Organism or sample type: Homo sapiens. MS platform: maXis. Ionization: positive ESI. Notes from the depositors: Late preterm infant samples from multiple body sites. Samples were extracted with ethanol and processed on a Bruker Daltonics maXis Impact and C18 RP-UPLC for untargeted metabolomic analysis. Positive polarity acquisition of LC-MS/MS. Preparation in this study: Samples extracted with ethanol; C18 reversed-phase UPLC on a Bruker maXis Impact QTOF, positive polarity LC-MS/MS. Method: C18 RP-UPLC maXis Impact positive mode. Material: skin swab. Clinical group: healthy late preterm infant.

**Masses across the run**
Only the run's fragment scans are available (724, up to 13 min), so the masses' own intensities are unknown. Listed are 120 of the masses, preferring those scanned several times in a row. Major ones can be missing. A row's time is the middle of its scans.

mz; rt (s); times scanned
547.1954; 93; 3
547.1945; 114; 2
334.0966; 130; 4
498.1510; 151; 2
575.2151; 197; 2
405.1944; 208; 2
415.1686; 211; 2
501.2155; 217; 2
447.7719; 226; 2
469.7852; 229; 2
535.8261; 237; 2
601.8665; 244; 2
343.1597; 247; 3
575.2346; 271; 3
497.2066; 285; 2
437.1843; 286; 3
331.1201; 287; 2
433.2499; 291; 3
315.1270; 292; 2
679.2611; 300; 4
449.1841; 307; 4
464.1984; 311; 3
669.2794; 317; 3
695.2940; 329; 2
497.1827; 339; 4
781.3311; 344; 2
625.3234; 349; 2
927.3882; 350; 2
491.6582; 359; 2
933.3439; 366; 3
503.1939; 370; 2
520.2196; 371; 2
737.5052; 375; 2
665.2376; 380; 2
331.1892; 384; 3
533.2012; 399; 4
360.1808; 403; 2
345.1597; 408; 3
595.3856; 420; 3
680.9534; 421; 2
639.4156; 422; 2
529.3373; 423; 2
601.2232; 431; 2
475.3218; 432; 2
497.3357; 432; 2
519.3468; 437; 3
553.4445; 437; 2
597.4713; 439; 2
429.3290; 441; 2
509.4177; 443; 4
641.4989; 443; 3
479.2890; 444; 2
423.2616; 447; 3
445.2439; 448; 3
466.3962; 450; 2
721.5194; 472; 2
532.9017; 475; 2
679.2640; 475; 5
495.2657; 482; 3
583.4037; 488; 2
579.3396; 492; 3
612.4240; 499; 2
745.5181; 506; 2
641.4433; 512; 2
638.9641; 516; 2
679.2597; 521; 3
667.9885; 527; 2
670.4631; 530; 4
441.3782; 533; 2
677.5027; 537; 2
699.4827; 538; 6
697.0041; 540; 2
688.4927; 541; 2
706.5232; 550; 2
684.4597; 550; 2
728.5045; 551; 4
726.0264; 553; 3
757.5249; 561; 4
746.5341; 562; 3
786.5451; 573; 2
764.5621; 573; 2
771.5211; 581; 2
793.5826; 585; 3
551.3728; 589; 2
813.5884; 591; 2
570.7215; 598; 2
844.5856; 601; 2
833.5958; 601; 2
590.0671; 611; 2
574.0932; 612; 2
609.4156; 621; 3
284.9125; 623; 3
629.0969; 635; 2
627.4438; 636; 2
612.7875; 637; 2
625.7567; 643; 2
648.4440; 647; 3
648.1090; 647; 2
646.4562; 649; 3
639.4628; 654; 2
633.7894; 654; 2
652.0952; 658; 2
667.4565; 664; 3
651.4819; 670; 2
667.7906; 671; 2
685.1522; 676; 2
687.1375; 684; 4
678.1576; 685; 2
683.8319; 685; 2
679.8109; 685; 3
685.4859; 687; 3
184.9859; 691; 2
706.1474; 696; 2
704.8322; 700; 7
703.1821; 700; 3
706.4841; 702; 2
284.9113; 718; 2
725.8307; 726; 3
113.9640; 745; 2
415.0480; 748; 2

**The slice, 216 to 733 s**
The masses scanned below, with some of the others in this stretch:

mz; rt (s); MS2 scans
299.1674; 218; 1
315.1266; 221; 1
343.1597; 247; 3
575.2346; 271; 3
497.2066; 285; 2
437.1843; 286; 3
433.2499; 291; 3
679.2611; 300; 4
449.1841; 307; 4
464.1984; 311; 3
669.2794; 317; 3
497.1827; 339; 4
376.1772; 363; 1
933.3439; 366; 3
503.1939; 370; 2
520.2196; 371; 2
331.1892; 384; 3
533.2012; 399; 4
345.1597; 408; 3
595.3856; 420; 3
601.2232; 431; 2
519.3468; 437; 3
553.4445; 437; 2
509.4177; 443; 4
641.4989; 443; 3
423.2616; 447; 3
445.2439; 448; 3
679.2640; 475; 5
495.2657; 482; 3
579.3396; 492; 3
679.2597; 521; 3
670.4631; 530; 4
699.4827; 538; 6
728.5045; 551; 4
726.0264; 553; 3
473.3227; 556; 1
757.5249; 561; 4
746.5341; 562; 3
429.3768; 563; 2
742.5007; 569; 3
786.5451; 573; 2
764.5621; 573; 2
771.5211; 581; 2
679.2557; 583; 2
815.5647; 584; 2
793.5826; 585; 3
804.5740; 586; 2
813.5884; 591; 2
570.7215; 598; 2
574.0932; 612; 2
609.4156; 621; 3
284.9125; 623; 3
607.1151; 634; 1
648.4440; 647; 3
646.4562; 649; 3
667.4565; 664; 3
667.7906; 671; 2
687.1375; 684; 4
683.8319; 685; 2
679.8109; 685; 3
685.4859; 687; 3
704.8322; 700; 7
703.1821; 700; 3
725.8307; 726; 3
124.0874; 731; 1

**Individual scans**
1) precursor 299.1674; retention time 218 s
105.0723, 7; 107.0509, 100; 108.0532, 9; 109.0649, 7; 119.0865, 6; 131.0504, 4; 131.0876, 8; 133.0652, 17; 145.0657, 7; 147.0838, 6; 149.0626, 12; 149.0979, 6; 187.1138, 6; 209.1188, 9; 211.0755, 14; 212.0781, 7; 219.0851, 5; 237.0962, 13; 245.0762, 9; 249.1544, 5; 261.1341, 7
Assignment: Fragments: 211.0755 C14H11O2+, 133.0652 C9H9O+, 107.0509 C7H7O+. The ion is C19H23O3+. Estimated probability 1.00.

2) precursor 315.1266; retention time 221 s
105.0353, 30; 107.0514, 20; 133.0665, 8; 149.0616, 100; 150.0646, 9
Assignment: Fragment formulas: 149.0616 C9H9O2+, 133.0665 C9H9O+, 105.0353 C7H5O+. [M+H]+ of C18H18O5: Diethylene glycol dibenzoate, O=C(OCCOCCOC(=O)c1ccccc1)c1ccccc1. Estimated probability 0.91. Class: Benzene and substituted derivatives.
Candidates for C18H18O5 [M+H]+, with the chance of each:
Diethylene glycol dibenzoate, O=C(OCCOCCOC(=O)c1ccccc1)c1ccccc1 (0.91)
not listed (0.09)

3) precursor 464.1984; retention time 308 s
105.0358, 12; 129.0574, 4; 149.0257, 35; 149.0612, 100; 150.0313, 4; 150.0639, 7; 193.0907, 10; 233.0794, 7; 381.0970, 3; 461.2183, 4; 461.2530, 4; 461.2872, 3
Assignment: Fragments: 233.0794 C13H13O4+, 149.0612 C9H9O2+. The ion is C23H30NO9+. Estimated probability 1.00. Class: Benzene and substituted derivatives.

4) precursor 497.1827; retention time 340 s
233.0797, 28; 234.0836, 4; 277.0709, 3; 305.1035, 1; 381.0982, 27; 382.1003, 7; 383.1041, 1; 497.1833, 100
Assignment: Likely formula C25H30O9 ([M+Na]+, ion C25H30NaO9+). Estimated probability 0.92.

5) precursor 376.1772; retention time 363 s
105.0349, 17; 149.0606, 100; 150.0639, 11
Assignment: Fragments: 149.0606 C9H9O2+, 105.0349 C7H5O+. [M+NH4]+ of C20H22O6: Triethylene glycol dibenzoate, O=C(OCCOCCOCCOC(=O)c1ccccc1)c1ccccc1. Estimated probability 0.97.
Candidates for C20H22O6 [M+NH4]+, with the chance of each:
Triethylene glycol dibenzoate, O=C(OCCOCCOCCOC(=O)c1ccccc1)c1ccccc1 (0.97)
not listed (0.03)

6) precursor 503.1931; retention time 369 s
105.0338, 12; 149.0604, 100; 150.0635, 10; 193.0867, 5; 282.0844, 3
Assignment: Peaks explained: 193.0867 C11H13O3+, 149.0604 C9H9O2+, 105.0338 C7H5O+. Likely formula C26H30O10 ([M+H]+, ion C26H31O10+). Estimated probability 0.97. Class: Benzene and substituted derivatives.
Candidates for C26H30O10 [M+H]+, with the chance of each:
O=C(CCC(=O)OCCOCCOC(=O)c1ccccc1)OCCOCCOC(=O)c1ccccc1 (in silico) (0.22)
not listed (0.78)

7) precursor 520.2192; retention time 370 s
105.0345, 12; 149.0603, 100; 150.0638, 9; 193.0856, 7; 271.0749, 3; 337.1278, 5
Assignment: Appears at about the same time as scan 6, and together they fit one molecule, C26H30O10, as [M+H]+ there and [M+NH4]+ here. That would make the ion C26H34NO10+.
Candidates for C26H30O10 [M+NH4]+, with the chance of each:
O=C(CCC(=O)OCCOCCOC(=O)c1ccccc1)OCCOCCOC(=O)c1ccccc1 (in silico) (0.23)
not listed (0.77)

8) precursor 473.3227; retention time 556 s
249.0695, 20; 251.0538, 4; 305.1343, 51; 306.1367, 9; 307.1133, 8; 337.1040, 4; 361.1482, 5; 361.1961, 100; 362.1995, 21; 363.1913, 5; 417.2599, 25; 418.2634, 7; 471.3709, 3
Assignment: Assigned ions: 417.2599 C25H38O3P+, 361.1961 C21H30O3P+, 305.1343 C17H22O3P+. Likely formula C29H45O3P ([M+H]+, ion C29H46O3P+). Estimated probability 0.93.
Candidates for C29H45O3P [M+H]+, with the chance of each:
CC(C)(C)c1ccc(OP(C)(=O)Oc2ccc(C(C)(C)C)cc2C(C)(C)C)c(C(C)(C)C)c1 (0.25)
bis(2,4-ditert-butylphenyl) methyl phosphite, COP(Oc1ccc(C(C)(C)C)cc1C(C)(C)C)Oc1ccc(C(C)(C)C)cc1C(C)(C)C (0.14)
Cc1cc(C(C)(C)C)c(OP(O)Oc2ccc(C(C)(C)C)cc2C(C)(C)C)c(C(C)(C)C)c1 (0.11)
not listed (0.50)

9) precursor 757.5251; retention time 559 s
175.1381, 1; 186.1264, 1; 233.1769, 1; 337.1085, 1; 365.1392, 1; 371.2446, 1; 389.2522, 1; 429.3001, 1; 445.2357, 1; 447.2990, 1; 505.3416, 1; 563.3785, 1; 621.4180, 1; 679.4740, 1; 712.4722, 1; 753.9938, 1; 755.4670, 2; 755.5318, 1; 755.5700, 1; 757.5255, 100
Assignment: Ion formula probably C42H75N2NaO6P+. This ion alone may not settle the call. Estimated probability 0.83.

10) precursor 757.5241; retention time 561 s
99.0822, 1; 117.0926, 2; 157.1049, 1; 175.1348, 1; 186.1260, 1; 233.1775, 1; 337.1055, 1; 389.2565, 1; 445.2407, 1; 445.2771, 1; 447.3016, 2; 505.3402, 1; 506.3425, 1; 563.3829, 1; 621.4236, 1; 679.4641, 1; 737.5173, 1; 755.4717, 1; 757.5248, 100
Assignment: Ion formula probably C42H75N2NaO6P+. This ion alone may not settle the call. Estimated probability 0.81.

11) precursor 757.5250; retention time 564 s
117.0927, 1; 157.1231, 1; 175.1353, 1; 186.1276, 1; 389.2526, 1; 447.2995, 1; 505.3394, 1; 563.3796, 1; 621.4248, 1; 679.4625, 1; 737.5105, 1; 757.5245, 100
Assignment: Ion formula probably C42H75N2NaO6P+. This ion alone may not settle the call. Estimated probability 0.87.

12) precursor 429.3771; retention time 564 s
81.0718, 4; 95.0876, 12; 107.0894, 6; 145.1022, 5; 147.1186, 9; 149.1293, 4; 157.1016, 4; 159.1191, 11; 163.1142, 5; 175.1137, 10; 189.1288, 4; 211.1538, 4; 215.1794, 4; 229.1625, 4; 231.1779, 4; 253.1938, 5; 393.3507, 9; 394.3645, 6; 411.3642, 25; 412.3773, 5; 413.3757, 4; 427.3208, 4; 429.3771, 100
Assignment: The ion is C29H49O2+. A better scan would help confirm this. Estimated probability 0.94.

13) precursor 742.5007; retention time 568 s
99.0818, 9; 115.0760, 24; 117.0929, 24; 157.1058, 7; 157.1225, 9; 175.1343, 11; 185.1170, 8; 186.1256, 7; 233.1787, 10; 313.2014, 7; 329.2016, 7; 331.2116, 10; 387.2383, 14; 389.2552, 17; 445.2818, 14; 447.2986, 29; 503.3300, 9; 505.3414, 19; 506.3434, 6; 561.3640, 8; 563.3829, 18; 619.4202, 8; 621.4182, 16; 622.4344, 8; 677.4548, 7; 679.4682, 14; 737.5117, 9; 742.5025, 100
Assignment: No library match. Tentative formulas, best first: C40H73NO9P+ 0.28. By mass alone: 117.0929 C6H13O2+.

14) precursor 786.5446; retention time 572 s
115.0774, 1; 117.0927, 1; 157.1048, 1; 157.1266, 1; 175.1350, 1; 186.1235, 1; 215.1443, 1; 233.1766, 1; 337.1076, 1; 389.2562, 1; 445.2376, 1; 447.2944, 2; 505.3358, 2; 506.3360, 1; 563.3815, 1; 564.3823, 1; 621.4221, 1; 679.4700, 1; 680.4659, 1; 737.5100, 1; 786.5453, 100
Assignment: Ion formula probably C44H78NNaO7P+. This ion alone may not settle the call. Estimated probability 0.65.

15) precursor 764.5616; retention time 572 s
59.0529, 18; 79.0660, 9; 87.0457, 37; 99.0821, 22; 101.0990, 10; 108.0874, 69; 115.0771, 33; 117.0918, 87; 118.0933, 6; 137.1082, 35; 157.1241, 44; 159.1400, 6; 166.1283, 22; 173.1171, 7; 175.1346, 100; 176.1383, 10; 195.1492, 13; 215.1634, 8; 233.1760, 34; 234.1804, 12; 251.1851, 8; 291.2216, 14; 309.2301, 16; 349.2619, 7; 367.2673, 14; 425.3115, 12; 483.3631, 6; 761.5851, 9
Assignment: Tentatively the lipid PC O-36:6 (C44H78NO7P, [M+H]+). A better scan would help confirm this. Estimated probability 0.64.

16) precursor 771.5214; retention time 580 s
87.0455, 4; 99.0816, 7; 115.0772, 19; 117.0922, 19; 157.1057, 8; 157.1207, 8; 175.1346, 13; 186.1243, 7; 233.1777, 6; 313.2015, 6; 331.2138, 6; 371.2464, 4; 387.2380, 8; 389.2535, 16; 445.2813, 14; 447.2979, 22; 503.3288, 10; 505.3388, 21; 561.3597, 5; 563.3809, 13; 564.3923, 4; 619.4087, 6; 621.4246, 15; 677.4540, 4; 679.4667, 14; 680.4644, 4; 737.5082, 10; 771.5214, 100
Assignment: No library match. No confident formula. Mass differences fit C3H9NO2 to 680.4644. By mass alone: 115.0772 C6H11O2+, 87.0455 C4H7O2+.

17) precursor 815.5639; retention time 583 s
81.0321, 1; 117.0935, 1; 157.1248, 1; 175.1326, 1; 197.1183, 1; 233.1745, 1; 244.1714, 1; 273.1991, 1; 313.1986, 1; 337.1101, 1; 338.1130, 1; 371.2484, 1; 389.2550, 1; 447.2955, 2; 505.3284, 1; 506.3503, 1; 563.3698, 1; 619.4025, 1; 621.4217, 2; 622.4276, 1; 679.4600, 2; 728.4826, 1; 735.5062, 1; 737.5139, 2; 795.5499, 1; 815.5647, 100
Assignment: Ion formula probably C46H81NaO8P+. This ion alone may not settle the call. Estimated probability 0.58.

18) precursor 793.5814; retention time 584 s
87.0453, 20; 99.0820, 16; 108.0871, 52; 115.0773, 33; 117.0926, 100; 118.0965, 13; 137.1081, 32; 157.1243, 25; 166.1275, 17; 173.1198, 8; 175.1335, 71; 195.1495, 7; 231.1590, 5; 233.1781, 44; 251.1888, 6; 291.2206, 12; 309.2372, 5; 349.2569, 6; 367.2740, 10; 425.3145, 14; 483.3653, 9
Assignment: Ion formula probably C44H83NaO8P+. This ion alone may not settle the call. Estimated probability 0.67.

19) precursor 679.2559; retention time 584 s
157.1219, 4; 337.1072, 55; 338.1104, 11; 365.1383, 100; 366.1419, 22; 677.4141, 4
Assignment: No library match. Tentative formulas, best first: C40H39O10+ 0.20.

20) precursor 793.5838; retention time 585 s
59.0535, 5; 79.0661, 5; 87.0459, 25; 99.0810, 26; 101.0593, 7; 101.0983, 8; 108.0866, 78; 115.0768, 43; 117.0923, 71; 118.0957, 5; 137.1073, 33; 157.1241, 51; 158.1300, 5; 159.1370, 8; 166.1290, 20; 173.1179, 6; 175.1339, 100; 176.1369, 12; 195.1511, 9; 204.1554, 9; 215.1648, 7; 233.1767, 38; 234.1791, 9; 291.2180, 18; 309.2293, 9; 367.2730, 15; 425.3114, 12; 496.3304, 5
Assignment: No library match. No confident formula. By mass alone: 157.1241 C9H17O2+, 87.0459 C4H7O2+.

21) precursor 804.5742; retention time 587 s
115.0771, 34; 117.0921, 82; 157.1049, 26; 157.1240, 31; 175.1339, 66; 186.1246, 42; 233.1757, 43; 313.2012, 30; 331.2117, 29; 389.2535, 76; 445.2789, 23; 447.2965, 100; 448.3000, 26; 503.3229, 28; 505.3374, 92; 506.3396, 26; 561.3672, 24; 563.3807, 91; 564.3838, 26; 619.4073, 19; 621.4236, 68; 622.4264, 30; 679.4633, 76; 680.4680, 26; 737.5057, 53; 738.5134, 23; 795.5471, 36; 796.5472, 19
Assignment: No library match. No confident formula. By mass alone: 115.0771 C6H11O2+.

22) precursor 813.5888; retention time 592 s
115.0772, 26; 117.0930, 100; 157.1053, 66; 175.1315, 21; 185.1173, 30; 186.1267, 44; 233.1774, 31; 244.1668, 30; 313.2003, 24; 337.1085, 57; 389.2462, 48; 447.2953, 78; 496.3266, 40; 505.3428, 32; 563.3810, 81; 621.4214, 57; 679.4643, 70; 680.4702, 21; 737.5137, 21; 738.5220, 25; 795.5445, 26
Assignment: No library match. No confident formula. By mass alone: 117.0930 C6H13O2+, 115.0772 C6H11O2+.

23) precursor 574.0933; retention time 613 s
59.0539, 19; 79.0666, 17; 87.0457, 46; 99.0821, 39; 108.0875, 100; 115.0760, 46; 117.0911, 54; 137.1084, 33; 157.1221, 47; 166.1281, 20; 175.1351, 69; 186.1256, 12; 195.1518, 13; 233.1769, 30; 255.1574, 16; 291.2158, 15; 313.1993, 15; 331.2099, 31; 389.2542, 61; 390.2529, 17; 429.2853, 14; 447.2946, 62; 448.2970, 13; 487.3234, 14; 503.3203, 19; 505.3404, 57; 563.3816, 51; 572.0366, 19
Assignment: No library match. No confident formula. By mass alone: 137.1084 C8H13N2+, 87.0457 C4H7O2+.

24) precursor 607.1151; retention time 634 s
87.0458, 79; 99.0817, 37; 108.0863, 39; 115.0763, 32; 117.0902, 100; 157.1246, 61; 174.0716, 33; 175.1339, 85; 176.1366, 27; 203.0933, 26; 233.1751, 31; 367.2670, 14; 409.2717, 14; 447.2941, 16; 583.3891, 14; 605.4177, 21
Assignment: Assigned product ions: 174.0716 C11H9FN+, 115.0763 C6H11O2+, 99.0817 C6H11O+, 87.0458 C4H7O2+. Formula only (level 4): C22H19FN8O12, [M+H]+.

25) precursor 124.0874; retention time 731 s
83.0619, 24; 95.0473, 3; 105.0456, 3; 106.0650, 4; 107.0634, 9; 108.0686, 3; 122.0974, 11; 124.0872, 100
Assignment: The ion is C6H10N3+. Estimated probability 1.00.

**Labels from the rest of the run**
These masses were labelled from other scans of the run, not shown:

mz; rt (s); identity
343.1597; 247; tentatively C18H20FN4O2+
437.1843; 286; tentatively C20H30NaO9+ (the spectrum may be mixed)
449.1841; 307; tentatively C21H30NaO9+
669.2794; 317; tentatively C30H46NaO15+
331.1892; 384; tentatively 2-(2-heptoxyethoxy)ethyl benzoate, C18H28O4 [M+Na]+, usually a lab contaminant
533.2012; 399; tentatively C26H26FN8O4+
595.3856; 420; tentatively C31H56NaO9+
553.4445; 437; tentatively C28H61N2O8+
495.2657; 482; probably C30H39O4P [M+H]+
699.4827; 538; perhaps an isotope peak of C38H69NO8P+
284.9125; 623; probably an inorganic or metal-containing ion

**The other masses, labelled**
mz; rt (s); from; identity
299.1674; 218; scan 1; C19H23O3+
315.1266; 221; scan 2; Diethylene glycol dibenzoate, C18H18O5 [M+H]+, usually a lab contaminant
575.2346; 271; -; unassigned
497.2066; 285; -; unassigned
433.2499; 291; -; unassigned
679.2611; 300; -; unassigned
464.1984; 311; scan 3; C23H30NO9+
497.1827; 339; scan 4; probably C25H30O9 [M+Na]+
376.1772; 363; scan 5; Triethylene glycol dibenzoate, C20H22O6 [M+NH4]+, usually a lab contaminant
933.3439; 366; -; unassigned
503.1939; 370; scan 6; probably C26H30O10 [M+H]+
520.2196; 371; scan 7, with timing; probably [M+NH4]+ of the molecule that gives 503.1939 (C26H30O10)
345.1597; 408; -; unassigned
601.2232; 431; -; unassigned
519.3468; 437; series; probably an ethoxylated polymer, one of a series 44.026 Da apart in neutral mass
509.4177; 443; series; probably an ethoxylated polymer, one of a series 44.026 Da apart in neutral mass
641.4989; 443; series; probably an ethoxylated polymer, one of a series 44.026 Da apart in neutral mass
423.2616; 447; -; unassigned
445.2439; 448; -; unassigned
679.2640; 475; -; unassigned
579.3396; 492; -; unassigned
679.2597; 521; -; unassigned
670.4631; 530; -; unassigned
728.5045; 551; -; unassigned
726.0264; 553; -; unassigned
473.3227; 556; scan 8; probably C29H45O3P [M+H]+
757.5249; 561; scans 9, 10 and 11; tentatively C42H75N2NaO6P+
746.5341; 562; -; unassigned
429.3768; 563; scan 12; probably C29H49O2+
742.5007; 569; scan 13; unassigned
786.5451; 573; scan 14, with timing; probably [M+Na]+ of the molecule that gives 764.5621 (tentatively PC O-36:6)
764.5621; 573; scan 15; tentatively PC O-36:6, C44H78NO7P [M+H]+
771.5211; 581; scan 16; unassigned
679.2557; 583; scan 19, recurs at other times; unassigned (perhaps background, or a peak's tail)
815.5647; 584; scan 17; tentatively C46H81NaO8P+
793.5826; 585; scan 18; tentatively C44H83NaO8P+
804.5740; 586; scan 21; unassigned
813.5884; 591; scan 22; unassigned
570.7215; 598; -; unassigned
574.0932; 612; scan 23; unassigned
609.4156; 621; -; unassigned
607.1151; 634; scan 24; probably C22H19FN8O12 [M+H]+
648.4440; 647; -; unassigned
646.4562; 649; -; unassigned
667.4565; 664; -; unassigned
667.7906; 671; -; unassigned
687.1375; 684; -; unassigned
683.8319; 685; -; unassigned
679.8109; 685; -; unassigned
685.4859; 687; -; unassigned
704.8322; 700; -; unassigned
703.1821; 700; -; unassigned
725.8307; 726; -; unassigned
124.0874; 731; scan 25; C6H10N3+

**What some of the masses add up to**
- At 370 s, 2 masses probably come from one molecule, C26H30O10: 503.1939 [M+H]+ and 520.2196 [M+NH4]+.
- At 573 s, 2 masses probably come from one molecule, tentatively PC O-36:6 (C44H78NO7P): 764.5621 [M+H]+ and 786.5451 [M+Na]+.